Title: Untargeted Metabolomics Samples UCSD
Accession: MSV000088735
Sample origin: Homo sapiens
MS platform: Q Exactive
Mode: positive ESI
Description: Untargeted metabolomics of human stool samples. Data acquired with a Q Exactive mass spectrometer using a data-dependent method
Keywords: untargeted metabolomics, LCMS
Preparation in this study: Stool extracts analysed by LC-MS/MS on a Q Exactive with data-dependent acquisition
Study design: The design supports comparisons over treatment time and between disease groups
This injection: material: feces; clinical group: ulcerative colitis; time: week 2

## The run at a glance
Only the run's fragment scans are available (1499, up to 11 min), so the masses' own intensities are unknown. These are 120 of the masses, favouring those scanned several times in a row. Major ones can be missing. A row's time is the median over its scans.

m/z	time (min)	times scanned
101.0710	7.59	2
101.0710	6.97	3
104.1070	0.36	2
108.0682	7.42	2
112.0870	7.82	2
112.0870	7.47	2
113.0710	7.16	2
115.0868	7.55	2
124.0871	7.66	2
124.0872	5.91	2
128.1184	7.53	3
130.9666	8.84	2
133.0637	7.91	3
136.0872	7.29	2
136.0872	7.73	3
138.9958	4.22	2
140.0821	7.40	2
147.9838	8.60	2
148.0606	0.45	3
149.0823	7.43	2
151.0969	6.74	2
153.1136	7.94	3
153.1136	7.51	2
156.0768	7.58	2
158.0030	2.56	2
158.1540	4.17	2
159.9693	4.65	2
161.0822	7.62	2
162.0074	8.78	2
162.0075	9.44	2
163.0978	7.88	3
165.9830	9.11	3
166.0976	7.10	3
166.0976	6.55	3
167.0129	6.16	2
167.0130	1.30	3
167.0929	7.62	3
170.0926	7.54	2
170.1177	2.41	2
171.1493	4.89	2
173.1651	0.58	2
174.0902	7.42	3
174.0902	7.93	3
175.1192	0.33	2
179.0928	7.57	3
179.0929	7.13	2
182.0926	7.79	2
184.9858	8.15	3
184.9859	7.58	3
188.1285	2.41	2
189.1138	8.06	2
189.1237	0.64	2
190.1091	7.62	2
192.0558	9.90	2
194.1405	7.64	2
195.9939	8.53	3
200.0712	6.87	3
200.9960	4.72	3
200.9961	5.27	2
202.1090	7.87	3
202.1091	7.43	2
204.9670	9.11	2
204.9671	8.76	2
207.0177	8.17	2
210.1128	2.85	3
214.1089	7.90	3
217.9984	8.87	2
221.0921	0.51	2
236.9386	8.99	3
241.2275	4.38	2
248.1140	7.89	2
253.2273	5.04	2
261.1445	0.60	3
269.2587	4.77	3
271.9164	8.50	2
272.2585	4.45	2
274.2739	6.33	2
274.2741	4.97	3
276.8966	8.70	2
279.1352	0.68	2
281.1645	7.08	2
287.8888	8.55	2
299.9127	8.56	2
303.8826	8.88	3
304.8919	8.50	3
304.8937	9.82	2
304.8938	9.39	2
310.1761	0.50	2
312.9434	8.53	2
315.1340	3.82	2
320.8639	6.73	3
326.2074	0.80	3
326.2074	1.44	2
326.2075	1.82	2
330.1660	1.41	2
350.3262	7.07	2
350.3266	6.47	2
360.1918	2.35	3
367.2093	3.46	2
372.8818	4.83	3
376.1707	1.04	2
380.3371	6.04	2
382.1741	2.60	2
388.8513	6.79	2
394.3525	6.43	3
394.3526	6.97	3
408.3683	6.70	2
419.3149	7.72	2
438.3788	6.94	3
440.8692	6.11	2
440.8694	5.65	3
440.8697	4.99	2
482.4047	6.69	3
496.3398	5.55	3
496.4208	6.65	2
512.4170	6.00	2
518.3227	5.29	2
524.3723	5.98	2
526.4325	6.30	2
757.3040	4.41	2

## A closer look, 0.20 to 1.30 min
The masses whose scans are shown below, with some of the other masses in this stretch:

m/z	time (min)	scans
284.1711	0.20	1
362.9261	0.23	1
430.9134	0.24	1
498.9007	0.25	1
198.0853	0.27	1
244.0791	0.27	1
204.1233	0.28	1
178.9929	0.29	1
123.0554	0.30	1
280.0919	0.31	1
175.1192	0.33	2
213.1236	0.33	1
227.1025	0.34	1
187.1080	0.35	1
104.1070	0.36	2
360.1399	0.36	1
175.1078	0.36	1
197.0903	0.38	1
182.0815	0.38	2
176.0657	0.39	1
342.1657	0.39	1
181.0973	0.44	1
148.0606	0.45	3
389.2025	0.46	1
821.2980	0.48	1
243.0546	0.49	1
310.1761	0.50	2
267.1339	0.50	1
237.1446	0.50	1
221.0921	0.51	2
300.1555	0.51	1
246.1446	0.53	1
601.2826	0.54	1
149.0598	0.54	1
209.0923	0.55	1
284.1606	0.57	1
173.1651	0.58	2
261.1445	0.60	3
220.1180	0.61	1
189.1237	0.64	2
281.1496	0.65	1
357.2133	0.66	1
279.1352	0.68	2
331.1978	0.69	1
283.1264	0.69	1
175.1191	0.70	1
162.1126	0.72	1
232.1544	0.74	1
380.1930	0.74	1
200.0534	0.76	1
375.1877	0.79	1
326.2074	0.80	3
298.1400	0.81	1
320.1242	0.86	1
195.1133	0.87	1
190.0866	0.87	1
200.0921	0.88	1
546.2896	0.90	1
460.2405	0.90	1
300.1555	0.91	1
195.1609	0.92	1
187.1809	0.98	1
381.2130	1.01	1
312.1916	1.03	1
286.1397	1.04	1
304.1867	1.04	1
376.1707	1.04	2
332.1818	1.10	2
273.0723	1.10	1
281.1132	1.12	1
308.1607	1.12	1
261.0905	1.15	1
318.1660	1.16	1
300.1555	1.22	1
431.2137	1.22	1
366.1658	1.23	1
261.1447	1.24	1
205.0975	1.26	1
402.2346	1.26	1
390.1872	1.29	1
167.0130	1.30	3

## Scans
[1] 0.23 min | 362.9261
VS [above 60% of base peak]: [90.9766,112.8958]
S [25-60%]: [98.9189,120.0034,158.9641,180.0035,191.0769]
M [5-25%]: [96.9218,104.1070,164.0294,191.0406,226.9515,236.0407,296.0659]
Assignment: Reads as salt cluster ion. This scan alone may not settle the call. Confidence 0.92.

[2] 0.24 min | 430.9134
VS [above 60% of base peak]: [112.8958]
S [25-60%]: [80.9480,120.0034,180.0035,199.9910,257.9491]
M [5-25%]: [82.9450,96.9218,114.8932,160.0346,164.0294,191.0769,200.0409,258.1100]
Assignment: Reads as salt cluster ion. Confidence 0.80.

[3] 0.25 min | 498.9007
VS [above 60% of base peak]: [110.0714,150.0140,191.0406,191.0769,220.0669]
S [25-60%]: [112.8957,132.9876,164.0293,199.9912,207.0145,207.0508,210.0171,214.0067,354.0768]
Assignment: Low-mass fragments fit 110.0714 C5H8N3+.

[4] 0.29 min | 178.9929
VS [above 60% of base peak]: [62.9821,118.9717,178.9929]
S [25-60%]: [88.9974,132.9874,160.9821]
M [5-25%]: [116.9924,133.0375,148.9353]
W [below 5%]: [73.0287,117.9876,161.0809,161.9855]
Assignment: Precursor loses H2O to 160.9821, CH2O2 to 132.9874, C2H4O2 to 118.9717.

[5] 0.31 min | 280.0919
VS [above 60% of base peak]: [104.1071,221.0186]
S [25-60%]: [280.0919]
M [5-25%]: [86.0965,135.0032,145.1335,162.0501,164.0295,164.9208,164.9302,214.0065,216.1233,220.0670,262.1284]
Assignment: Precursor loses C3H9N to 221.0186. Likely Glycero-3-phosphocholine, C[N+](C)(C)CCOP(=O)([O-])OCC(O)CO (C8H20NO6P, [M+Na]+). Confidence 0.81. Likely class: Glycerophospholipids.
Candidates for C8H20NO6P [M+Na]+, with the chance of each:
  Glycero-3-phosphocholine, C[N+](C)(C)CCOP(=O)([O-])OCC(O)CO 0.81
  beta-glycerylphosphocholine, C[N+](C)(C)CCOP(=O)([O-])OC(CO)CO 0.03
  not listed 0.16

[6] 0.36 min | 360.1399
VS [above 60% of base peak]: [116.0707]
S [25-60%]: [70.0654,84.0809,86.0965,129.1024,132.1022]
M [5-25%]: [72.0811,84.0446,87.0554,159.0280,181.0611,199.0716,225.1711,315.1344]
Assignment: Low-mass fragments fit 132.1022 C6H14NO2+, 129.1024 C6H13N2O+, 116.0707 C5H10NO2+, 86.0965 C5H12N+, 70.0654 C4H8N+. Ranked ion formulas (unconfirmed): C14H22N3O8+, score 0.61. Top candidate: [M+H]+ of C14H21N3O8.

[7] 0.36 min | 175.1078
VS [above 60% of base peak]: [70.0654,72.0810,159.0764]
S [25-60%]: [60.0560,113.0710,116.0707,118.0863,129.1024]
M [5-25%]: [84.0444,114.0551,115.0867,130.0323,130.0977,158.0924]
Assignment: Precursor loses CH2O2 to 129.1024, C2H4O2 to 115.0867. [M+H]+ of C7H14N2O3; a weak lead is Gly-Val, CC(C)C(NC(=O)CN)C(=O)O or something close to it. Confidence 0.59. Likely class: Carboxylic acids and derivatives.
Candidates for C7H14N2O3 [M+H]+, with the chance of each:
  Gly-Val, CC(C)C(NC(=O)CN)C(=O)O 0.45
  not listed 0.55

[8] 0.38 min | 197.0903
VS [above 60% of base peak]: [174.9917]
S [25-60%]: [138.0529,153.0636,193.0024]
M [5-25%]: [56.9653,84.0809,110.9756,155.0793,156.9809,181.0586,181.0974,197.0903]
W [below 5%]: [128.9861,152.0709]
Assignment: Elutes with scan 7, and the two masses fit one molecule, C7H14N2O3, as [M+H]+ there and [M+Na]+ here. So this ion is probably C7H14N2NaO3+.

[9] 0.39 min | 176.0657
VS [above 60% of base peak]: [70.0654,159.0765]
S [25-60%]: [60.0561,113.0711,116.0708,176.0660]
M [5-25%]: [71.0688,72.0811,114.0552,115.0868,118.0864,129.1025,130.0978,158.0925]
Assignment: Low-mass fragments fit 113.0711 C5H9N2O+.

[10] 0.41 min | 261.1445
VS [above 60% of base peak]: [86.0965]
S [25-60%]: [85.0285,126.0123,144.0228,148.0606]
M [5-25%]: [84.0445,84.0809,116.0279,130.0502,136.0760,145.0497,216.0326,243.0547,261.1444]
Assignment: [M+H]+ of C11H20N2O5; a weak lead is Leu-Glu, CC(C)CC(N)C(=O)NC(CCC(=O)O)C(=O)O or something close to it. Confidence 0.56. Likely class: Carboxylic acids and derivatives.

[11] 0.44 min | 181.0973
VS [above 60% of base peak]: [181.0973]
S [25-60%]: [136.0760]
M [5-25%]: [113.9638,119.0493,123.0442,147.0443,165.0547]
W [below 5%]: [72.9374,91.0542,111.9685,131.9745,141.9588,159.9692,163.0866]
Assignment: Precursor loses CH3NO to 136.0760. Best ion formula, uncertain: C9H13N2O2+. Confidence 0.89.

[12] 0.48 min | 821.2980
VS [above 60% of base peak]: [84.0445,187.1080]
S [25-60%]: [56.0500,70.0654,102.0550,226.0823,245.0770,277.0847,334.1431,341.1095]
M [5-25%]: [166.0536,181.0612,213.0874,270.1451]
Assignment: Low-mass fragments fit 102.0550 C4H8NO2+, 84.0445 C4H6NO+, 70.0654 C4H8N+, 56.0500 C3H6N+.

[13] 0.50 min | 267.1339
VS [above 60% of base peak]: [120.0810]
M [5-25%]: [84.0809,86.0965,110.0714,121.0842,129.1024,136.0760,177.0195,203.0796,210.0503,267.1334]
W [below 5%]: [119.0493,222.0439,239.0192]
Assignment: Likely formula C13H18N2O4 ([M+H]+, ion C13H19N2O4+). Confidence 0.90. Likely class: Carboxylic acids and derivatives.

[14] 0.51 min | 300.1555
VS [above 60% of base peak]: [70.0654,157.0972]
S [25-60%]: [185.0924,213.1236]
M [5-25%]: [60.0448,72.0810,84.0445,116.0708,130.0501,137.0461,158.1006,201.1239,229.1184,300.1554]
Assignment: [M+H]+ of C13H21N3O5; probably Ser-Pro-Pro, NC(CO)C(=O)N1CCCC1C(=O)N1CCCC1C(=O)O or a near isomer. Confidence 0.74. Likely class: Polypeptides.

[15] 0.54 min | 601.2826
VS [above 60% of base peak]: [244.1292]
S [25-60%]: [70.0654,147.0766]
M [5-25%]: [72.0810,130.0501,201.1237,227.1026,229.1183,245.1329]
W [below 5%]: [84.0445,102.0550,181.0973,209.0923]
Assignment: Low-mass fragments fit 147.0766 C5H11N2O3+, 130.0501 C5H8NO3+, 72.0810 C4H10N+, 70.0654 C4H8N+.

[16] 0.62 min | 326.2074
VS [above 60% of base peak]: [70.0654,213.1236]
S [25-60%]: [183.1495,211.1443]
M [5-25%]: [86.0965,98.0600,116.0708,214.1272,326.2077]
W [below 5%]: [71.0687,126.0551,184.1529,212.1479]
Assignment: [M+H]+ of C16H27N3O4; a weak lead is Ile-Pro-Pro, CCC(C)C(N)C(=O)N1CCCC1C(=O)N1CCCC1C(=O)O or something close to it. Confidence 0.57.

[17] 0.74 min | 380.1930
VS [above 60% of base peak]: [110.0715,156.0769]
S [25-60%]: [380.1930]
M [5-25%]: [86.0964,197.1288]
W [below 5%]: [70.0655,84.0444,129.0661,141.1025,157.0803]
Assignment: Best ion formula, uncertain: C17H26N5O5+. Confidence 0.84.

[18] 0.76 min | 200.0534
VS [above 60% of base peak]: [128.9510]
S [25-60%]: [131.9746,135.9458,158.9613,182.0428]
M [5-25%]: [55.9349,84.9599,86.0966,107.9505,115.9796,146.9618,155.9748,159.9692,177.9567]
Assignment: Precursor loses H2O to 182.0428.

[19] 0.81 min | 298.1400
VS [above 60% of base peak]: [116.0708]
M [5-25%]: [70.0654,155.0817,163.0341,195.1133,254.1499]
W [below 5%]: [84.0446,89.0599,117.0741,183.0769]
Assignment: Precursor loses CO2 to 254.1499. Likely formula C13H19N3O5 ([M+H]+, ion C13H20N3O5+). Confidence 0.83.
Candidates for C13H19N3O5 [M+H]+, with the chance of each:
  CC(NC(=O)C1CCC(=O)N1)C(=O)N1CCCC1C(=O)O (in silico) 0.22
  not listed 0.78

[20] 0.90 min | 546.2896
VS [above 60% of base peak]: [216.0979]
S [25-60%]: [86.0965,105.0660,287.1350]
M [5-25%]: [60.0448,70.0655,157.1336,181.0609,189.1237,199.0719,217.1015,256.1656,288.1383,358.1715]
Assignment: Low-mass fragments fit 157.1336 C8H17N2O+, 105.0660 C3H9N2O2+, 86.0965 C5H12N+, 70.0655 C4H8N+, 60.0448 C2H6NO+.

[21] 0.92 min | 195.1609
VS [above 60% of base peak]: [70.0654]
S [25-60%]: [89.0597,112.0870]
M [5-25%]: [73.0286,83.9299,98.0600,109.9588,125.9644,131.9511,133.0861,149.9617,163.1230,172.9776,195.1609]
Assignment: Best ion formula, uncertain: C10H19N4+. Confidence 0.53.

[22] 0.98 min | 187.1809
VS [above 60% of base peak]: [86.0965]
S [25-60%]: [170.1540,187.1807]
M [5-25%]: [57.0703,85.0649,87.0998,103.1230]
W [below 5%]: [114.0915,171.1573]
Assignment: Likely formula C10H22N2O ([M+H]+, ion C10H23N2O+). Confidence 0.99.
Candidates for C10H22N2O [M+H]+, with the chance of each:
  C5:0 Cadaverine, CCCCC(=O)NCCCCCN (in silico) 0.06
  N-(5-aminopentyl)-3-methylbutanamide, CC(C)CC(=O)NCCCCCN (in silico) 0.05
  not listed 0.89

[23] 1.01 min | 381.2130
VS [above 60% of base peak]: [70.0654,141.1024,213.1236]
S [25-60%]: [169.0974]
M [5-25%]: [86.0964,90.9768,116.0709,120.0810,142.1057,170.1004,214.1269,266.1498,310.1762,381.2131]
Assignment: Likely formula C18H28N4O5 ([M+H]+, ion C18H29N4O5+). Confidence 0.96. Likely class: Polypeptides.
Candidates for C18H28N4O5 [M+H]+, with the chance of each:
  CC(N)C(=O)N1CCCC1C(=O)N1CCCC1C(=O)N1CCCC1C(=O)O (in silico) 0.21
  not listed 0.79

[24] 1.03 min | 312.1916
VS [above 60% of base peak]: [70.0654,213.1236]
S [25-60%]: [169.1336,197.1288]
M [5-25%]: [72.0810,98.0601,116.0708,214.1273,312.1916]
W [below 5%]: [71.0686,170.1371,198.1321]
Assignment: Putatively Val-pro-pro (C15H25N3O4, [M+H]+): N1(C(=O)C2CCCN2C(=O)C(N)C(C)C)CCCC1C(=O)O. (Polypeptides)

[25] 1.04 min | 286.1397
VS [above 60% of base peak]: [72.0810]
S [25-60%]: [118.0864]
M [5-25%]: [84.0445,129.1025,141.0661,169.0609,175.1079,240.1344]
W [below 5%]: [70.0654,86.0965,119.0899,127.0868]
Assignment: Likely formula C12H19N3O5 ([M+H]+, ion C12H20N3O5+). Confidence 0.92. Likely class: Carboxylic acids and derivatives.
Candidates, with the chance of each:
  CC(C)C(NC(=O)CNC(=O)C1CCC(=O)N1)C(=O)O as [M+H]+ (in silico) 0.19
  Glu-Gly-Val, CC(C)C(NC(=O)CNC(=O)C(N)CCC(=O)O)C(=O)O as [M+H-H2O]+ 0.05
  not listed 0.76

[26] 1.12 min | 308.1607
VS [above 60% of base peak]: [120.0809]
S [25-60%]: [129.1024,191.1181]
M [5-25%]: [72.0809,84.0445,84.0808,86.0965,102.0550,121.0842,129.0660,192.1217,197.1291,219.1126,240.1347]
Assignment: Likely formula C15H21N3O4 ([M+H]+, ion C15H22N3O4+). Confidence 0.95. Likely class: Polypeptides.
Candidates for C15H21N3O4 [M+H]+, with the chance of each:
  Phe-Ala-Ala, CC(NC(=O)C(C)NC(=O)C(N)Cc1ccccc1)C(=O)O 0.45
  H-Ala-Phe-Ala-OH, CC(N)C(=O)NC(Cc1ccccc1)C(=O)NC(C)C(=O)O 0.04
  not listed 0.51

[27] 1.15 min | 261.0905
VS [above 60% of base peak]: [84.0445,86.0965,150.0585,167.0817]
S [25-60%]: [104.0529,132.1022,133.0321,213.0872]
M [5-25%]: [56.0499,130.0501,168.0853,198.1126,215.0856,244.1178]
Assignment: C10H16N2O4S, seen as [M+H]+. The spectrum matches PyroGlu-Met, CSCCC(NC(=O)C1CCC(=O)N1)C(=O)O (MSI level 2).

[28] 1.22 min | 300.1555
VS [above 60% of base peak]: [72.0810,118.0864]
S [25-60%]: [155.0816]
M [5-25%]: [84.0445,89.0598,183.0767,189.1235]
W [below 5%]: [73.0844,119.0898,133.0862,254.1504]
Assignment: Composition C13H22N3O5+; not identified further. Confidence 0.95.

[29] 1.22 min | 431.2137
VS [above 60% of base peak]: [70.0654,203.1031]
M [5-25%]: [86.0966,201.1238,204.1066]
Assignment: Likely formula C18H30N4O8 ([M+H]+, ion C18H31N4O8+). Confidence 1.00. Likely class: Polypeptides.
Candidates for C18H30N4O8 [M+H]+, with the chance of each:
  CCC(C)C(NC(=O)C(N)CC(=O)O)C(=O)N1CCCC1C(=O)NC(CO)C(=O)O (in silico) 0.11
  CC(C)CC(NC(=O)C(N)CC(=O)O)C(=O)N1CCCC1C(=O)NC(CO)C(=O)O (in silico) 0.06
  not listed 0.83

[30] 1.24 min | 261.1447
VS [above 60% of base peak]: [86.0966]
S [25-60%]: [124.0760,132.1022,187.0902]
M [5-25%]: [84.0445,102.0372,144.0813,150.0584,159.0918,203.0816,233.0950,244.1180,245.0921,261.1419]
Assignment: Likely formula C11H20N2O5 ([M+H]+, ion C11H21N2O5+). Confidence 0.94. Likely class: Carboxylic acids and derivatives.
Candidates for C11H20N2O5 [M+H]+, with the chance of each:
  gamma-Glutamylleucine, CC(C)CC(NC(=O)CCC(N)C(=O)O)C(=O)O 0.27
  gamma-Glu-Ile, CCC(C)C(NC(=O)CCC(N)C(=O)O)C(=O)O 0.15
  2-[[(4S)-4-amino-4-carboxybutanoyl]amino]hexanoic acid, CCCCC(NC(=O)CCC(N)C(=O)O)C(=O)O 0.03
  not listed 0.55

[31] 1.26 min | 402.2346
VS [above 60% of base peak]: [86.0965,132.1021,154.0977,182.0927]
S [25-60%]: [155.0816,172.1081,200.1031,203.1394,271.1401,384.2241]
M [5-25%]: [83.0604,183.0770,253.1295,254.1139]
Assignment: Likely formula C17H31N5O6 ([M+H]+, ion C17H32N5O6+). Confidence 0.99. Likely class: Polypeptides.
Candidates for C17H31N5O6 [M+H]+, with the chance of each:
  CC(C)CC(NC(=O)C(C)NC(=O)C(C)NC(=O)C(N)CCC(N)=O)C(=O)O (in silico) 0.15
  CCC(C)C(NC(=O)C(C)NC(=O)C(C)NC(=O)C(N)CCC(N)=O)C(=O)O (in silico) 0.06
  not listed 0.79

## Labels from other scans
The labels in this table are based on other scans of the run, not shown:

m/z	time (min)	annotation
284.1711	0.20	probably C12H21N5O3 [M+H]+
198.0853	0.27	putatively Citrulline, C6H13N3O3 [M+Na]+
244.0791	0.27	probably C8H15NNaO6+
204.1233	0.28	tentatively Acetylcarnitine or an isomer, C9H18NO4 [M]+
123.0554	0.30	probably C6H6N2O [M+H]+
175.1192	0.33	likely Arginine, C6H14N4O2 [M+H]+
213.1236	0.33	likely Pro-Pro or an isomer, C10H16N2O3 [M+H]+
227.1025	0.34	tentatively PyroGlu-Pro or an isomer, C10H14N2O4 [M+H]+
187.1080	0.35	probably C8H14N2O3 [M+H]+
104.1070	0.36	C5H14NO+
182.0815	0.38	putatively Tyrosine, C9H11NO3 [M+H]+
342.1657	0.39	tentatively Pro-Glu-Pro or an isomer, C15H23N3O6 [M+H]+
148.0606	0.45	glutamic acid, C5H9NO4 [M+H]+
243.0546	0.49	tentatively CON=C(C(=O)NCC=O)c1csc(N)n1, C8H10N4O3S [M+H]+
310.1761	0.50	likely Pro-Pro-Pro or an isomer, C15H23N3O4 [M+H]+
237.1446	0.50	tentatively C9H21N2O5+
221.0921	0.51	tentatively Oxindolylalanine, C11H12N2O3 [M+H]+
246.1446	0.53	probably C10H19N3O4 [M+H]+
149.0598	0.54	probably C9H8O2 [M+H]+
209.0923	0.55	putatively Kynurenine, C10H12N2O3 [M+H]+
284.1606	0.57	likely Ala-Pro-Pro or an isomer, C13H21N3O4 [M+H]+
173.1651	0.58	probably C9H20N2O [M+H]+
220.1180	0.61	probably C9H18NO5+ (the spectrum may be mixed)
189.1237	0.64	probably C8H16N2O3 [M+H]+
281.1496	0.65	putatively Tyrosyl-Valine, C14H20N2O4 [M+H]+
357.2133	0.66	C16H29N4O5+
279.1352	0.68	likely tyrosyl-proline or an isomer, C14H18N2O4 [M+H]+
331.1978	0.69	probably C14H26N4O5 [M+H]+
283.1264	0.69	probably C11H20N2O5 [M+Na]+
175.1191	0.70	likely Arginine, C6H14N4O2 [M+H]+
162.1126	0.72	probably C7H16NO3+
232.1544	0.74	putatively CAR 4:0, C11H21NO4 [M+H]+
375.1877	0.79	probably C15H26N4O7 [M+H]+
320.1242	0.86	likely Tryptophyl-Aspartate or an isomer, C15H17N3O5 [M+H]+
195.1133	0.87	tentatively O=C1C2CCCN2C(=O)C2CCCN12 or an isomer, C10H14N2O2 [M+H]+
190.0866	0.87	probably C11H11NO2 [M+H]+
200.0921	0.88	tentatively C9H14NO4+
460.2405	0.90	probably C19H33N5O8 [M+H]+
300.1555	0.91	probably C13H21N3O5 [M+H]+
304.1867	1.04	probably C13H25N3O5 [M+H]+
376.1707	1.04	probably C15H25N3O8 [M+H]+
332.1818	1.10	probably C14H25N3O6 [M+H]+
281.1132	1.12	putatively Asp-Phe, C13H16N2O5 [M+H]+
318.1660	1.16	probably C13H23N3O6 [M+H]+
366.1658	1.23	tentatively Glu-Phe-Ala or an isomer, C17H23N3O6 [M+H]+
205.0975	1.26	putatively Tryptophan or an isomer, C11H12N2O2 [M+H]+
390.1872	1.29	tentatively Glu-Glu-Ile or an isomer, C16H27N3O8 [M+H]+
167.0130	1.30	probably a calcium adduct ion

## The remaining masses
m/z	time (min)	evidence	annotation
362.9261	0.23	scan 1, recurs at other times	probably a salt cluster ion (perhaps background, or a peak's tail)
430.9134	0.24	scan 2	probably a salt cluster ion
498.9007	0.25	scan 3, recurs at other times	unassigned (perhaps background, or a peak's tail)
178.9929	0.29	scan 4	unassigned
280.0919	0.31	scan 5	likely Glycero-3-phosphocholine, C8H20NO6P [M+Na]+
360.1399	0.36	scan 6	unassigned
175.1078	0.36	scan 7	tentatively Gly-Val or an isomer, C7H14N2O3 [M+H]+
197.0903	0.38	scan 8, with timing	probably [M+Na]+ of the molecule that gives 175.1078 (tentatively Gly-Val or an isomer)
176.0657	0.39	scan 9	unassigned
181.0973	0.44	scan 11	tentatively C9H13N2O2+
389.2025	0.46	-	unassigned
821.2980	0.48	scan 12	unassigned
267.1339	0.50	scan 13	probably C13H18N2O4 [M+H]+
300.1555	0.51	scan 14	likely Ser-Pro-Pro or an isomer, C13H21N3O5 [M+H]+
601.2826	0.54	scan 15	unassigned
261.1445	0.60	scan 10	tentatively Leu-Glu or an isomer, C11H20N2O5 [M+H]+
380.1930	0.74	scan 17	tentatively C17H26N5O5+
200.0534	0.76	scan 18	unassigned
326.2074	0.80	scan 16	tentatively Ile-Pro-Pro or an isomer, C16H27N3O4 [M+H]+
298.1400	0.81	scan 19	probably C13H19N3O5 [M+H]+
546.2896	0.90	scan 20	unassigned
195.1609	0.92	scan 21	tentatively C10H19N4+
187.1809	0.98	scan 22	probably C10H22N2O [M+H]+
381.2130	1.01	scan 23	probably C18H28N4O5 [M+H]+
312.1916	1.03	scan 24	putatively Val-pro-pro, C15H25N3O4 [M+H]+
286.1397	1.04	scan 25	probably C12H19N3O5 [M+H]+
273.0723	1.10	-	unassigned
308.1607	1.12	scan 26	probably C15H21N3O4 [M+H]+
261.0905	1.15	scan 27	putatively PyroGlu-Met, C10H16N2O4S [M+H]+
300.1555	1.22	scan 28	C13H22N3O5+
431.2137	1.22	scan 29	probably C18H30N4O8 [M+H]+
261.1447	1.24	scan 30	probably C11H20N2O5 [M+H]+
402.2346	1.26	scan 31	probably C17H31N5O6 [M+H]+

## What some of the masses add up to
- At 0.36 min, 2 masses probably come from one molecule, tentatively Gly-Val or an isomer (C7H14N2O3): 175.1078 [M+H]+ and 197.0903 [M+Na]+.